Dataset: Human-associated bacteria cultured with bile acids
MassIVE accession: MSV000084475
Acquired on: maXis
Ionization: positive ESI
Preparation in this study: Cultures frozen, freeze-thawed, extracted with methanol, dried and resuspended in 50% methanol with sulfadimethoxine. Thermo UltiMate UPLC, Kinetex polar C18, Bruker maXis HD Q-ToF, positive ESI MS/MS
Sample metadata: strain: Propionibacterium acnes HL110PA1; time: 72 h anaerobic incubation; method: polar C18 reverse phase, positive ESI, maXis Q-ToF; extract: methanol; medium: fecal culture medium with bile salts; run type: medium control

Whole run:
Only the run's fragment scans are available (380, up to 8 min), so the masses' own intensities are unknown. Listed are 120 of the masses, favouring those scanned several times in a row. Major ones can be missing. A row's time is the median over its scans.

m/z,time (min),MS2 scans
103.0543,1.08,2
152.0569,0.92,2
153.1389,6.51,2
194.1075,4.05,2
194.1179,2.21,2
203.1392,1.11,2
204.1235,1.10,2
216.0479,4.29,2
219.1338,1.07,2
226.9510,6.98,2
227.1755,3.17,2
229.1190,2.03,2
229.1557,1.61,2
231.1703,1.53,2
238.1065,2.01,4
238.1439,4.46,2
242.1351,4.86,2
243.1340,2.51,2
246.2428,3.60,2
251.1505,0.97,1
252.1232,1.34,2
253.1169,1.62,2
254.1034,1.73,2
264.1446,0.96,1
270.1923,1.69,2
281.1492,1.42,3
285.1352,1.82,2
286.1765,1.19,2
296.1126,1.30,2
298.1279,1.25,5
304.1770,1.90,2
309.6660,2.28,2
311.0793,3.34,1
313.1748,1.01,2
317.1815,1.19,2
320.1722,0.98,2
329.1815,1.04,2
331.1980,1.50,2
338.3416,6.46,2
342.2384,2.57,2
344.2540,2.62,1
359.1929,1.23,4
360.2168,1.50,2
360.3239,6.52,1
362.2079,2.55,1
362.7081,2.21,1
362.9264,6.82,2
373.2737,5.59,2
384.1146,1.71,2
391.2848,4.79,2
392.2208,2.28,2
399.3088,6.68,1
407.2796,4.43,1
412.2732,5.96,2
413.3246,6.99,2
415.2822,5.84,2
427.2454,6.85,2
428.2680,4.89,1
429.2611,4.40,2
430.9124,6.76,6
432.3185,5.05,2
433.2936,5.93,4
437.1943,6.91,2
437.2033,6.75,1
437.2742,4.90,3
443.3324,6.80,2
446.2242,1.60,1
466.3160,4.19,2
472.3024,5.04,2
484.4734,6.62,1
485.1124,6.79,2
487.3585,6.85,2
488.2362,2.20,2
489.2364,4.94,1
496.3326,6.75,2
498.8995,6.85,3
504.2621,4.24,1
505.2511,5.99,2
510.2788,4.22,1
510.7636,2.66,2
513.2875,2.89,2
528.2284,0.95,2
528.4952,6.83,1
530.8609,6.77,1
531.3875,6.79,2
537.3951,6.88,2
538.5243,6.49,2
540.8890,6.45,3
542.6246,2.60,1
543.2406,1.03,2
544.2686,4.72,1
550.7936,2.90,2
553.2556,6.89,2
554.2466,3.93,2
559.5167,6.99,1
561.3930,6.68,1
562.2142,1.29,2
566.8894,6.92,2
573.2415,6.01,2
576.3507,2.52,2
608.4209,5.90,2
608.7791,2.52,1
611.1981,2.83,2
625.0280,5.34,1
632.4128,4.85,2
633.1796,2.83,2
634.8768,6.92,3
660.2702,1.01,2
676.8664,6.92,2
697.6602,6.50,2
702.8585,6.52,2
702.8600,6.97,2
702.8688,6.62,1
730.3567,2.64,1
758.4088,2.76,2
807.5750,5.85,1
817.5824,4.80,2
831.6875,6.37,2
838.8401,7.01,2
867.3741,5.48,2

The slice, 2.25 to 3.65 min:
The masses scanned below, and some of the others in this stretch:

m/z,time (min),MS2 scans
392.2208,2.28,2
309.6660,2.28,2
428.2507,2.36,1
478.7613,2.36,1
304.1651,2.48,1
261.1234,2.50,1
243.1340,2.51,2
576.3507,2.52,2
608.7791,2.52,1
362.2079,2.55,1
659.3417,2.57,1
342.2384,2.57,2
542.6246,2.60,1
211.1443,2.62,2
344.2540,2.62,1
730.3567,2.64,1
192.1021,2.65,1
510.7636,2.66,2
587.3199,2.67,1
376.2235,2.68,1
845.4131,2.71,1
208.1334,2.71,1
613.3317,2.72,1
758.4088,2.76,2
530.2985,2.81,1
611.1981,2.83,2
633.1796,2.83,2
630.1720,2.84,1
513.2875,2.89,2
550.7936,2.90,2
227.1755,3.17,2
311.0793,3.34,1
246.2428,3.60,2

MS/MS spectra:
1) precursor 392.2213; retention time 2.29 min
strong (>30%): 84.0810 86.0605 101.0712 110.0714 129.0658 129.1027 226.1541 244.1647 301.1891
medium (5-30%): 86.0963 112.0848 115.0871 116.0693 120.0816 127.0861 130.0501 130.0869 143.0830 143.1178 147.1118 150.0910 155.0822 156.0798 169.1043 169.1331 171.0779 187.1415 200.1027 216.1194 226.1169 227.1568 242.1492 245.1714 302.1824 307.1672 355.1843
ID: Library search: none. Formula candidates: C17H34N3O5S+, score 0.15. By mass alone: 156.0798 C11H10N+, 130.0869 C6H12NO2+, 130.0501 C5H8NO3+, 129.1027 C6H13N2O+, 129.0658 C5H9N2O2+, 120.0816 C8H10N+, 115.0871 C5H11N2O+, 101.0712 C4H9N2O+, 86.0963 C5H12N+, 86.0605 C4H8NO+, 84.0810 C5H10N+.

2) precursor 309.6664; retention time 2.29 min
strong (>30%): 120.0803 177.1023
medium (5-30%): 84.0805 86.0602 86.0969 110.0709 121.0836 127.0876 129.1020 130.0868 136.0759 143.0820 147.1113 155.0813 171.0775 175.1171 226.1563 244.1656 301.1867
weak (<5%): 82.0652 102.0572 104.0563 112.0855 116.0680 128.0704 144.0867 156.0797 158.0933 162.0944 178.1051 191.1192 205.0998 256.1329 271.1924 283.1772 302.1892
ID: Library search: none. No confident formula. By mass alone: 86.0969 C5H12N+, 86.0602 C4H8NO+, 84.0805 C5H10N+.

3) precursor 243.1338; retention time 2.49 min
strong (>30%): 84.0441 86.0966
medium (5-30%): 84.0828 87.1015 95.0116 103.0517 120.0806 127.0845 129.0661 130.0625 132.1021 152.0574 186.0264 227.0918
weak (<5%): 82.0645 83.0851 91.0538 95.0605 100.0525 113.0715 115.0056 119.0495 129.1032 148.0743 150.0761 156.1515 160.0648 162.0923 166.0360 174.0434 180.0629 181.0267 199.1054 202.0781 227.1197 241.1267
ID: The ion is C11H19N2O4+. Likely class: Carboxylic acids and derivatives.
Peak assignments: m/z 83.0851 C6H11+; m/z 84.0441 C4H6NO+; m/z 86.0966 C5H12N+; m/z 95.0605 C5H7N2+; m/z 119.0495 C8H7O+; m/z 120.0806 C8H10N+; m/z 129.0661 C5H9N2O2+; m/z 132.1021 C6H14NO2+

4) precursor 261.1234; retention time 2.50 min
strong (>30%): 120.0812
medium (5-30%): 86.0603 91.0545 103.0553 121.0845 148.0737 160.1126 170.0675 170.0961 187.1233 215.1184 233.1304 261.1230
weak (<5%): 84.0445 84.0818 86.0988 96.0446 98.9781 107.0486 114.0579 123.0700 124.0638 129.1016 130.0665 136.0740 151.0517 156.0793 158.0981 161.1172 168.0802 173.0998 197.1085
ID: The ion is C14H17N2O3+. Likely class: Carboxylic acids and derivatives.
Peak assignments: m/z 86.0603 C4H8NO+; m/z 91.0545 C7H7+; m/z 120.0812 C8H10N+; m/z 160.1126 C11H14N+; m/z 170.0961 C12H12N+ loss of C2H5NO3; m/z 187.1233 C12H15N2+ loss of C2H2O3; m/z 215.1184 C13H15N2O+ loss of CH2O2; m/z 261.1230 C14H17N2O3+ (precursor)

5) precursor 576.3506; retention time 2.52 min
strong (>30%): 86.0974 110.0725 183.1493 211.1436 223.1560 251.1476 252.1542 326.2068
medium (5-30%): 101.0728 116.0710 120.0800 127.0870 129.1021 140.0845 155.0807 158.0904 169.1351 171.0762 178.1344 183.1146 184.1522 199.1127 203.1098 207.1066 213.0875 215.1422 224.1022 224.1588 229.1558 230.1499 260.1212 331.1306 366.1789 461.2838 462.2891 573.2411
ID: C28H46N7O6+; most likely C28H45N7O6 as [M+H]+. No structure assigned. Likely class: Polypeptides.
Structure candidates for C28H45N7O6 [M+H]+, most likely first: CC(C)CC(NC(=O)C1CCCN1C(=O)C(CC(C)C)NC(=O)C(N)Cc1cnc[nH]1)C(=O)N1CCCC1C(=O)O: 5%; CCC(C)C(NC(=O)C1CCCN1C(=O)C(NC(=O)C(N)Cc1cnc[nH]1)C(C)CC)C(=O)N1CCCC1C(=O)O (in silico): 4%; CC(C)CC(N)C(=O)NC(Cc1cnc[nH]1)C(=O)N1CCCC1C(=O)NC(CC(C)C)C(=O)N1CCCC1C(=O)O (in silico): 3%; other: 88%
Peak assignments: m/z 86.0974 C5H12N+; m/z 116.0710 C5H10NO2+; m/z 120.0800 C8H10N+; m/z 127.0870 C6H11N2O+; m/z 129.1021 C6H13N2O+; m/z 155.0807 C7H11N2O2+; m/z 171.0762 C7H11N2O3+; m/z 178.1344 C10H16N3+; m/z 183.1493 C10H19N2O+; m/z 199.1127 C14H15O+; m/z 211.1436 C11H19N2O2+; m/z 215.1422 C15H19O+; m/z 223.1560 C11H19N4O+; m/z 224.1022 C10H14N3O3+; m/z 229.1558 C11H21N2O3+; m/z 230.1499 C10H20N3O3+; m/z 260.1212 C8H16N6O4+•; m/z 331.1306 C17H19N2O5+; m/z 462.2891 C27H36N5O2+

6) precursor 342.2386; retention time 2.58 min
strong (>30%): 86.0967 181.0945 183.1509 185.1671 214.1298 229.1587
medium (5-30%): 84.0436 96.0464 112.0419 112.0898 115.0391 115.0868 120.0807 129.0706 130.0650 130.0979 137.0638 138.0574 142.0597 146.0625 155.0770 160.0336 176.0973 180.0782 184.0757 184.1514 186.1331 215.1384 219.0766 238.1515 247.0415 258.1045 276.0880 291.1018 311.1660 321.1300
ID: Tentative composition C17H32N3O4+.

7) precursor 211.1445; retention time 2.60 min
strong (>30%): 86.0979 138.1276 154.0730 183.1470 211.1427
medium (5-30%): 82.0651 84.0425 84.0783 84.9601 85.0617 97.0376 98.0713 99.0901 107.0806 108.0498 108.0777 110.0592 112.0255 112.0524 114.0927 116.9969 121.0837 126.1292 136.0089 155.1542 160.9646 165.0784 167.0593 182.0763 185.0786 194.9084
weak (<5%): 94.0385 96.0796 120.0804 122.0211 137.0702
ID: [M+H]+ of C11H18N2O2; a weak lead is Cyclo(proline-leucine), CC(C)CC1NC(=O)C2CCCN2C1=O or something close to it. Likely class: Carboxylic acids and derivatives.
Peak assignments: m/z 82.0651 C5H8N+; m/z 107.0806 C3H11N2O2+; m/z 110.0592 C6H8NO+; m/z 120.0804 C8H10N+ loss of C3H9NO2; m/z 137.0702 C7H9N2O+ loss of C4H10O; m/z 138.1276 C9H16N+ loss of C2H3NO2; m/z 154.0730 C7H10N2O2+•; m/z 155.1542 C9H19N2+ loss of C2O2; m/z 211.1427 C11H19N2O2+ (precursor)

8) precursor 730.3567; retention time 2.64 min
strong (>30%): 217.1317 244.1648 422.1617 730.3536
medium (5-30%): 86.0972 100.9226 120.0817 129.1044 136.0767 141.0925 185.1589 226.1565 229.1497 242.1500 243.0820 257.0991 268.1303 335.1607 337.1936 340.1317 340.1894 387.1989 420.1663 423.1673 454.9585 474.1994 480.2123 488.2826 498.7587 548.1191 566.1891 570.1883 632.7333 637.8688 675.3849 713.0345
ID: Ion C39H46F2N7O5+; neutral C39H45F2N7O5, RDBE 20; structure open.
Peak assignments: m/z 86.0972 C5H12N+; m/z 136.0767 C5H11FNO2+; m/z 226.1565 C8H21FN3O3+; m/z 229.1497 C12H19F2N2+; m/z 244.1648 C11H22N3O3+; m/z 570.1883 C29H25FN7O5+; m/z 730.3536 C39H46F2N7O5+ (precursor)

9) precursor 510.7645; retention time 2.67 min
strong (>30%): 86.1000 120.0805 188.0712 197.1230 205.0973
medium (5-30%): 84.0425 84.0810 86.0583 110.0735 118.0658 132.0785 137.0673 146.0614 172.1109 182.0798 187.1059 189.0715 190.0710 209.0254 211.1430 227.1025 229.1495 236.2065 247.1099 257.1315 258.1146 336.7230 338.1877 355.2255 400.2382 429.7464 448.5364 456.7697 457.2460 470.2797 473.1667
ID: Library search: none. No confident formula. By mass alone: 120.0805 C8H10N+, 118.0658 C8H8N+, 84.0810 C5H10N+.

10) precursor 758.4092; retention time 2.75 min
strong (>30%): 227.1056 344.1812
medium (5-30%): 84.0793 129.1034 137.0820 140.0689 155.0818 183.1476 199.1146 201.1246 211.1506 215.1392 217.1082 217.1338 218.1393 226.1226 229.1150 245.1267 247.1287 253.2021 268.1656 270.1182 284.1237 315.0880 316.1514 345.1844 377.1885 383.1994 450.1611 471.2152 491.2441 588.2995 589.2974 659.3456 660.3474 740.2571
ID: C37H56N7O10+; most likely C37H55N7O10 as [M+H]+. No structure assigned. Likely class: Carboxylic acids and derivatives. This scan alone may not settle the call.
Structure candidates for C37H55N7O10 [M+H]+, most likely first: CC(NC(=O)C(N)C(C)C)C(=O)N1CCCC1C(=O)NC(Cc1ccccc1)C(=O)N1CCCC1C(=O)NC(CCC(=O)O)C(=O)NC(C(=O)O)C(C)C (in silico): 18%; other: 82%
Peak assignments: m/z 137.0820 C6H9N4+; m/z 155.0818 C7H11N2O2+; m/z 201.1246 C9H17N2O3+; m/z 215.1392 C10H19N2O3+; m/z 217.1338 C13H17N2O+; m/z 226.1226 C15H16NO+; m/z 227.1056 C15H15O2+; m/z 229.1150 C5H17N4O6+; m/z 253.2021 C13H25N4O+; m/z 268.1656 C13H22N3O3+; m/z 450.1611 C19H24N5O8+; m/z 471.2152 C25H31N2O7+; m/z 659.3456 C35H45N7O6+•

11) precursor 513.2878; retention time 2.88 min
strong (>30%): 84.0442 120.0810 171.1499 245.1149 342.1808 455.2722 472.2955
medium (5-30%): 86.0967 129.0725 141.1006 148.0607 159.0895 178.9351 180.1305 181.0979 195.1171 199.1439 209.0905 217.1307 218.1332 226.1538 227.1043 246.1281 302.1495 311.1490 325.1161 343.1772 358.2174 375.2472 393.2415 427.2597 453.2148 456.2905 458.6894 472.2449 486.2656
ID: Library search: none. No confident formula. By mass alone: 171.1499 C9H19N2O+, 120.0810 C8H10N+, 86.0967 C5H12N+, 84.0442 C4H6NO+.

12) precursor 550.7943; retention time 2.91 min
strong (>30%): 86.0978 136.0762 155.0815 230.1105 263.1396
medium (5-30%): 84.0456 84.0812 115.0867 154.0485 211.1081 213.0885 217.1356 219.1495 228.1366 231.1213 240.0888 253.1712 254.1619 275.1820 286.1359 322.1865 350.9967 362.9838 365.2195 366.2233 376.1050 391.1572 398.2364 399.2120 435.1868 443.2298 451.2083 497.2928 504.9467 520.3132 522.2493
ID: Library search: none. No confident formula. By mass alone: 136.0762 C8H10NO+, 115.0867 C5H11N2O+, 84.0812 C5H10N+.

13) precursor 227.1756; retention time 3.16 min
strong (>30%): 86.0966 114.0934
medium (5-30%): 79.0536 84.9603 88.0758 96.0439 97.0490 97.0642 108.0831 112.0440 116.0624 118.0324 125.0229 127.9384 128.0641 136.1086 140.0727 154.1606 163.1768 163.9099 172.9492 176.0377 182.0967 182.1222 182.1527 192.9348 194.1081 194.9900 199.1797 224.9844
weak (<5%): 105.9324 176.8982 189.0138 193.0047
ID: The ion is C12H23N2O2+. Some main peaks are unassigned, so the spectrum may be mixed.

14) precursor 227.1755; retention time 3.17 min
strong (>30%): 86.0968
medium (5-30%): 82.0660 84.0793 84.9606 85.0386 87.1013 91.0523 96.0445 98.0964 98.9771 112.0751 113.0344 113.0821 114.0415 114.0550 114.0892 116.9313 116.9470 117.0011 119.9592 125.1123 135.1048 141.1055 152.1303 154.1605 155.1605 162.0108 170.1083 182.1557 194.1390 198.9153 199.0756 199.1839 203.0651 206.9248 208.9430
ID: The ion is C12H23N2O2+. Likely class: Carboxylic acids and derivatives.
Structure candidates, most likely first: Leucylleucine, CC(C)CC(N)C(=O)NC(CC(C)C)C(=O)O as [M+H-H2O]+: 21%; Cyclo-(Leu-Ile), CCC(C)C1N=C(O)C(CC(C)C)N=C1O as [M+H]+: 5%; Cyclo(L-leucyl-leucyl), CC(C)CC1NC(=O)C(CC(C)C)NC1=O as [M+H]+: 4%; Crotetamide, CC=CC(=O)N(CC)C(CC)C(=O)N(C)C as [M+H]+: 4%; other: 66%
Peak assignments: m/z 82.0660 C5H8N+; m/z 86.0968 C5H12N+; m/z 96.0445 C5H6NO+; m/z 98.0964 C6H12N+; m/z 112.0751 C6H10NO+; m/z 113.0344 C4H5N2O2+; m/z 114.0550 C5H8NO2+

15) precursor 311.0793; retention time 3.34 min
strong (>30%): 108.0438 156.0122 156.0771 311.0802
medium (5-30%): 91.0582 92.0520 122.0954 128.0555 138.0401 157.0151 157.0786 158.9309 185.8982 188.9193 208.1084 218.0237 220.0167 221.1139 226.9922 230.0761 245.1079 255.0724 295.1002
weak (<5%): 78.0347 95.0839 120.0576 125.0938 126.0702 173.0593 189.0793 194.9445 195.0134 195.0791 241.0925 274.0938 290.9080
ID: C12H14N4O4S, [M+H]+: Sulfadimethoxine or an isomer (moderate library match). COc1cc(NS(=O)(=O)c2ccc(N)cc2)nc(OC)n1 Could also be Sulfadoxine (COc1ncnc(NS(=O)(=O)c2ccc(N)cc2)c1OC).
Peak assignments: m/z 92.0520 C3H10NS+; m/z 108.0438 C6H6NO+; m/z 156.0122 C6H6NO2S+; m/z 156.0771 C6H10N3O2+; m/z 218.0237 C6H8N3O4S+ loss of C6H7N; m/z 311.0802 C12H15N4O4S+ (precursor)

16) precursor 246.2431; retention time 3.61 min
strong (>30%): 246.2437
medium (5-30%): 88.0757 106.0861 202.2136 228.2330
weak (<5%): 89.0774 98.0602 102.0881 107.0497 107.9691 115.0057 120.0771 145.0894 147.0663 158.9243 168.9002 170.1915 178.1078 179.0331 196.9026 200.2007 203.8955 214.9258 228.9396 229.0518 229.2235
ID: The ion is C14H32NO2+. This scan alone may not settle the call.
Peak assignments: m/z 88.0757 C4H10NO+; m/z 106.0861 C4H12NO2+; m/z 200.2007 C12H26NO+ loss of C2H6O; m/z 228.2330 C14H30NO+ loss of H2O; m/z 246.2437 C14H32NO2+ (precursor)

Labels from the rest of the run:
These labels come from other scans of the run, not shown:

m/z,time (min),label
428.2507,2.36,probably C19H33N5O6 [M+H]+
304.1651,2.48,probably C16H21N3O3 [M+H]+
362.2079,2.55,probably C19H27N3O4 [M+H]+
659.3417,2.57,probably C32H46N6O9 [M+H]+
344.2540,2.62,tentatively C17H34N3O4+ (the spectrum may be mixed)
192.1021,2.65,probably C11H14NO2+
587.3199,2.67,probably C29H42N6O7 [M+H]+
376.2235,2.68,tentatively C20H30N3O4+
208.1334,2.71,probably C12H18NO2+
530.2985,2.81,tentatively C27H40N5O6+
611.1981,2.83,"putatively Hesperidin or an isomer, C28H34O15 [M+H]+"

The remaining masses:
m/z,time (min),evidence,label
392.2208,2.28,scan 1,no label
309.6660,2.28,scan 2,no label
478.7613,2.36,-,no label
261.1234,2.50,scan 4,C14H17N2O3+
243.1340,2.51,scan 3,C11H19N2O4+
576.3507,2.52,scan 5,probably C28H45N7O6 [M+H]+
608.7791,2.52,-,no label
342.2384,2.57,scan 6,tentatively C17H32N3O4+
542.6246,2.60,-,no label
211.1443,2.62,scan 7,"tentatively Cyclo(proline-leucine) or an isomer, C11H18N2O2 [M+H]+"
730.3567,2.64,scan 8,C39H46F2N7O5+
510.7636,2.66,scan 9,no label
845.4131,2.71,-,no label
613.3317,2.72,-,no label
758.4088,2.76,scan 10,probably C37H55N7O10 [M+H]+
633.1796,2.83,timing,probably [M+Na]+ of the molecule that gives 611.1981 (putatively Hesperidin or an isomer)
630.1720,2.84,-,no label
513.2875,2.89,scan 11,no label
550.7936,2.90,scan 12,no label
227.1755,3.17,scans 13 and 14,probably C12H23N2O2+ (the spectrum may be mixed)
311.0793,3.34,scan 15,"tentatively Sulfadimethoxine or an isomer, C12H14N4O4S [M+H]+, often an added standard"
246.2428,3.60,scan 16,probably C14H32NO2+

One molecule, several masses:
- At 2.83 min, 2 masses probably come from one molecule, putatively Hesperidin or an isomer (C28H34O15): 611.1981 [M+H]+ and 633.1796 [M+Na]+.